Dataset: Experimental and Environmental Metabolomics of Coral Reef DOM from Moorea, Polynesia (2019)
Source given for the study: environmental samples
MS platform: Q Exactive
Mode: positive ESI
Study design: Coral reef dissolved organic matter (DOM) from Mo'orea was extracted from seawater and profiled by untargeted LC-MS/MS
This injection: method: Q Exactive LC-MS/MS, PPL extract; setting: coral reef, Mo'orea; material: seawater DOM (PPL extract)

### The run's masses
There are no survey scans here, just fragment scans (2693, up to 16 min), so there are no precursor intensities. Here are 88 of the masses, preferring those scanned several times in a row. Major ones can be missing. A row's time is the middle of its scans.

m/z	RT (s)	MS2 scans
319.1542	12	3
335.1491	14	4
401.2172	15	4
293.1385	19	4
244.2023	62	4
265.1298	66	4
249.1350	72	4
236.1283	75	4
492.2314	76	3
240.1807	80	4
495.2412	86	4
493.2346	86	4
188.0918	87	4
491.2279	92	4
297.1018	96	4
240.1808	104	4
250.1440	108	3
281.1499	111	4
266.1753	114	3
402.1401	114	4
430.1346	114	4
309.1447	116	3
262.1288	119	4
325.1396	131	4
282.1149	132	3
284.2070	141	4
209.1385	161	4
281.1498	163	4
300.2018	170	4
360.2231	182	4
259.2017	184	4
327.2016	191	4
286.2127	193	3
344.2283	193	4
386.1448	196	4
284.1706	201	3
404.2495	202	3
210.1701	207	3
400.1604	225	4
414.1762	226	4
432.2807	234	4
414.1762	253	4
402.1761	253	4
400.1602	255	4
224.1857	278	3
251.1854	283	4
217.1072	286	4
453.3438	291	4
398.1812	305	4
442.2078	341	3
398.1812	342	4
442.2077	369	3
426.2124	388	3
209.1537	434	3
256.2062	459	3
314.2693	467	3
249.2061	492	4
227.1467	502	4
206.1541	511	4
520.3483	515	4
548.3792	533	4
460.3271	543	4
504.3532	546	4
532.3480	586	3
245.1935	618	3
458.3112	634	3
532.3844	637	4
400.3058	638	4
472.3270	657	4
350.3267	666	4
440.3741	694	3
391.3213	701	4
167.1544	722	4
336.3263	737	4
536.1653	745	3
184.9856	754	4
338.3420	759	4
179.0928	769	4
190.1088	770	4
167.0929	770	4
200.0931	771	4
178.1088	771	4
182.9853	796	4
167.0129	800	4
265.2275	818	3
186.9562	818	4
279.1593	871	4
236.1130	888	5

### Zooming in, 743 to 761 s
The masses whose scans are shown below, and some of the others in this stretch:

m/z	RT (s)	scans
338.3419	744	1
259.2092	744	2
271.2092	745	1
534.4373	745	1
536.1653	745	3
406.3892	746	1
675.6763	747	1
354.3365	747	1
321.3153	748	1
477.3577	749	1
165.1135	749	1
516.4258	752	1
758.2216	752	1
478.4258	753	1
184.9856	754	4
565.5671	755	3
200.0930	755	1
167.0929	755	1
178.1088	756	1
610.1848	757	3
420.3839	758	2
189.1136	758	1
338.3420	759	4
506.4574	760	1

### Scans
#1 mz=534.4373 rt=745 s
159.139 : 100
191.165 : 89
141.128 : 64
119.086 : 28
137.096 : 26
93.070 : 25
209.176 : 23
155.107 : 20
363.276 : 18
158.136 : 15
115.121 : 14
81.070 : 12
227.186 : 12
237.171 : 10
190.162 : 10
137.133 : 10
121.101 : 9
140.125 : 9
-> Fragments with one fitting formula: 155.107 C9H15O2+, 141.128 C9H17O+, 137.133 C10H17+, 137.096 C9H13O+, 121.101 C9H13+, 119.086 C9H11+, 93.070 C7H9+, 81.070 C6H9+.

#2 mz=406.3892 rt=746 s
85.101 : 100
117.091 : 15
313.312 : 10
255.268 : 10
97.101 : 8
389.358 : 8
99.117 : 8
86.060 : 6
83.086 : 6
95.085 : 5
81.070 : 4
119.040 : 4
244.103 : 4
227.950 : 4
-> Ion C23H52NO4+, likely [M+NH4]+ of C23H48O4; structure open. (p = 0.93).
Structure candidates for C23H48O4 [M+NH4]+, most likely first: CCCCCCCCCCCCCCOCC(C)OCC(C)OCC(C)O (23%) | 2-[2-(2-tetradecoxypropoxy)propoxy]propan-1-ol, CCCCCCCCCCCCCCOC(C)COC(C)COC(C)CO (3%) | none of these (74%)
Peak formulas, by exact mass: 313.312: C20H41O2+ | 117.091: C6H13O2+ | 99.117: C7H15+ | 97.101: C7H13+ | 95.085: C7H11+ | 85.101: C6H13+ | 83.086: C6H11+ | 81.070: C6H9+

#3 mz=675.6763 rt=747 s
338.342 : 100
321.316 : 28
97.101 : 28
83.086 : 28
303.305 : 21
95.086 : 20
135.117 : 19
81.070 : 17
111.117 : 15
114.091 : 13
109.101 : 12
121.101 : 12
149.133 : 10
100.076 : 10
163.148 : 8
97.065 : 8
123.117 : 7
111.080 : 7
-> Composition C44H87N2O2+; not identified further. (p = 0.99). Likely class: Fatty Acyls.
Peak formulas, by exact mass: 338.342: C22H44NO+ | 321.316: C22H41O+ | 303.305: C22H39+ | 163.148: C12H19+ | 149.133: C11H17+ | 135.117: C10H15+ | 123.117: C9H15+ | 121.101: C9H13+ | 114.091: C6H12NO+ | 111.117: C8H15+ | 111.080: C7H11O+ | 109.101: C8H13+ | 100.076: C5H10NO+ | 97.101: C7H13+ | 97.065: C6H9O+ | 95.086: C7H11+ | 83.086: C6H11+ | 81.070: C6H9+

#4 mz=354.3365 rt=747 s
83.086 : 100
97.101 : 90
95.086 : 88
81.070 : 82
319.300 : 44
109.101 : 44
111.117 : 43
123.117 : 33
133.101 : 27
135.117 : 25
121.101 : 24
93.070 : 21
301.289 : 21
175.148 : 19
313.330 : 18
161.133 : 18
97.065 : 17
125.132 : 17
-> Composition C22H44NO2+; not identified further. (p = 0.96).
Peak formulas, by exact mass: 319.300: C22H39O+ loss of H2O + NH3 | 301.289: C22H37+ loss of 2 H2O + NH3 | 175.148: C13H19+ | 161.133: C12H17+ | 135.117: C10H15+ | 133.101: C10H13+ | 125.132: C9H17+ | 123.117: C9H15+ | 121.101: C9H13+ | 111.117: C8H15+ | 109.101: C8H13+ | 97.101: C7H13+ | 97.065: C6H9O+ | 95.086: C7H11+ | 93.070: C7H9+ | 83.086: C6H11+ | 81.070: C6H9+

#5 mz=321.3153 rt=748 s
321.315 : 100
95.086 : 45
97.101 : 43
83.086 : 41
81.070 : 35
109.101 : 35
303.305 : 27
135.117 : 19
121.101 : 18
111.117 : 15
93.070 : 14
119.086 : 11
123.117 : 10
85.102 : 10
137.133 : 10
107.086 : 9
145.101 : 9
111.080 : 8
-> Composition C22H41O+; not identified further. (p = 1.00). Likely class: Fatty Acyls. May be an in-source fragment.
Peak formulas, by exact mass: 321.315: precursor | 303.305: C22H39+ loss of H2O | 137.133: C10H17+ | 135.117: C10H15+ | 123.117: C9H15+ | 121.101: C9H13+ | 119.086: C9H11+ | 111.117: C8H15+ | 111.080: C7H11O+ | 109.101: C8H13+ | 107.086: C8H11+ | 97.101: C7H13+ | 95.086: C7H11+ | 93.070: C7H9+ | 85.102: C6H13+ | 83.086: C6H11+ | 81.070: C6H9+

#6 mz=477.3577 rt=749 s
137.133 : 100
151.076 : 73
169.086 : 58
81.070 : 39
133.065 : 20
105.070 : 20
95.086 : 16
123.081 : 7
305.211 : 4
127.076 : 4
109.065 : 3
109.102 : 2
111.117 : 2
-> Composition C29H49O5+; not identified further. (p = 0.93).
Peak formulas, by exact mass: 305.211: C19H29O3+ | 169.086: C9H13O3+ | 151.076: C9H11O2+ | 137.133: C10H17+ | 133.065: C9H9O+ | 123.081: C8H11O+ | 105.070: C8H9+ | 95.086: C7H11+ | 81.070: C6H9+

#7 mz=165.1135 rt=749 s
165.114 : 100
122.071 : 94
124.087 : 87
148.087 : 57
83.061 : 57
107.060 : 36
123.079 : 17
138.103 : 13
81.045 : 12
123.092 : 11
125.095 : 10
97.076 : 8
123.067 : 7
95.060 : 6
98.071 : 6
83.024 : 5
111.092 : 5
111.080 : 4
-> Composition C8H13N4+; not identified further. (p = 1.00).
Peak formulas, by exact mass: 165.114: precursor | 148.087: C8H10N3+ loss of NH3 | 138.103: C7H12N3+ loss of HCN | 124.087: C6H10N3+ loss of C2H3N | 123.092: C7H11N2+ loss of CH2N2 | 123.079: C6H9N3+• | 123.067: C5H7N4+ loss of C3H6 | 122.071: C6H8N3+ loss of C2H5N | 111.092: C6H11N2+ loss of C2H2N2 | 107.060: C6H7N2+ loss of C2H6N2 | 98.071: C4H8N3+ loss of C4H5N | 97.076: C5H9N2+ loss of C3H4N2 | 95.060: C5H7N2+ loss of C3H6N2 | 83.061: C4H7N2+ loss of C4H6N2 | 81.045: C4H5N2+ loss of C4H8N2

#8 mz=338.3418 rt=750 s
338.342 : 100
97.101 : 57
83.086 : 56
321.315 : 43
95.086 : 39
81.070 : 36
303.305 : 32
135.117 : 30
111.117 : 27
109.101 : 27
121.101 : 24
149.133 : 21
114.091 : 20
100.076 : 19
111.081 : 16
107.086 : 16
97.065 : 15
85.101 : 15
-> Composition C22H44NO+; not identified further. (p = 1.00). Likely class: Fatty Acyls. May be an in-source fragment.
Peak formulas, by exact mass: 338.342: precursor | 321.315: C22H41O+ loss of NH3 | 303.305: C22H39+ loss of H2O + NH3 | 149.133: C11H17+ | 135.117: C10H15+ | 121.101: C9H13+ | 114.091: C6H12NO+ | 111.117: C8H15+ | 111.081: C7H11O+ | 109.101: C8H13+ | 107.086: C8H11+ | 100.076: C5H10NO+ | 97.101: C7H13+ | 97.065: C6H9O+ | 95.086: C7H11+ | 85.101: C6H13+ | 83.086: C6H11+ | 81.070: C6H9+

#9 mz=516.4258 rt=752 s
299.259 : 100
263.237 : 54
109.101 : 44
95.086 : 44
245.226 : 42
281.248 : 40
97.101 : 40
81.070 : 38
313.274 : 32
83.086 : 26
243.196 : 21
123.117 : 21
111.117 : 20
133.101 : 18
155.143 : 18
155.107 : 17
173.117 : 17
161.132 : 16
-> Ion C29H58NO6+, likely [M+NH4]+ of C29H54O6; structure open. (p = 0.97).
Peak formulas, by exact mass: 313.274: C19H37O3+ | 299.259: C18H35O3+ | 281.248: C18H33O2+ | 263.237: C18H31O+ | 245.226: C18H29+ | 243.196: C14H27O3+ | 173.117: C9H17O3+ | 161.132: C12H17+ | 155.143: C10H19O+ | 155.107: C9H15O2+ | 133.101: C10H13+ | 123.117: C9H15+ | 111.117: C8H15+ | 109.101: C8H13+ | 97.101: C7H13+ | 95.086: C7H11+ | 83.086: C6H11+ | 81.070: C6H9+

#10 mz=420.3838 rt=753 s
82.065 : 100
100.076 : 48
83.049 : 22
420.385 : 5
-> Composition C27H50NO2+; not identified further. (p = 0.94).
Peak formulas, by exact mass: 420.385: precursor | 100.076: C5H10NO+ | 83.049: C5H7O+ | 82.065: C5H8N+

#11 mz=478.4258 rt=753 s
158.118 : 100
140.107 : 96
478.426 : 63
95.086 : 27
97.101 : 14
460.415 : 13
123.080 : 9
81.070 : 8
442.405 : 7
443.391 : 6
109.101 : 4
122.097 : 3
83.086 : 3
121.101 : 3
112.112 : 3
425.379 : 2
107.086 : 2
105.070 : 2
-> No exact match. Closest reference: FA 22:1 amide of gamma-aminobutyric acid ([M+H]+ 424.3785), shifted by +54.0470 (+C4H6). Ion C30H56NO3+, neutral C30H55NO3. Treat the relationship as a lead only.
Peak formulas, by exact mass: 478.426: precursor | 158.118: C8H16NO2+ | 140.107: C8H14NO+ | 121.101: C9H13+ | 109.101: C8H13+ | 107.086: C8H11+ | 105.070: C8H9+ | 97.101: C7H13+ | 95.086: C7H11+ | 83.086: C6H11+ | 81.070: C6H9+

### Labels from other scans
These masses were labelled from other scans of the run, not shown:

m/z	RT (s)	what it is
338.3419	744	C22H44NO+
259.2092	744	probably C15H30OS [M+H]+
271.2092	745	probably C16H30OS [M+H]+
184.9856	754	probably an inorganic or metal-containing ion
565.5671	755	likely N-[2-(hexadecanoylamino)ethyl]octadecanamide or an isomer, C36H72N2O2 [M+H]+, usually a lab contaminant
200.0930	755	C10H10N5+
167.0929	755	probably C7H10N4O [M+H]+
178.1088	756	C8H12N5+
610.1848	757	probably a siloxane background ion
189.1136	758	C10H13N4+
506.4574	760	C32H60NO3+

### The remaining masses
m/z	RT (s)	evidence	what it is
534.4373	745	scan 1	unassigned
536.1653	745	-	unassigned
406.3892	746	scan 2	probably C23H48O4 [M+NH4]+
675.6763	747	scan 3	C44H87N2O2+
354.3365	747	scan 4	C22H44NO2+
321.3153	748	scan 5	C22H41O+
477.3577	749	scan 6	C29H49O5+
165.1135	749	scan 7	C8H13N4+
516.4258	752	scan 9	probably C29H54O6 [M+NH4]+
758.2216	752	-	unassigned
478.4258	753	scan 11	probably C30H55NO3 [M+H]+
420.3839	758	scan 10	C27H50NO2+
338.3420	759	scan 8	C22H44NO+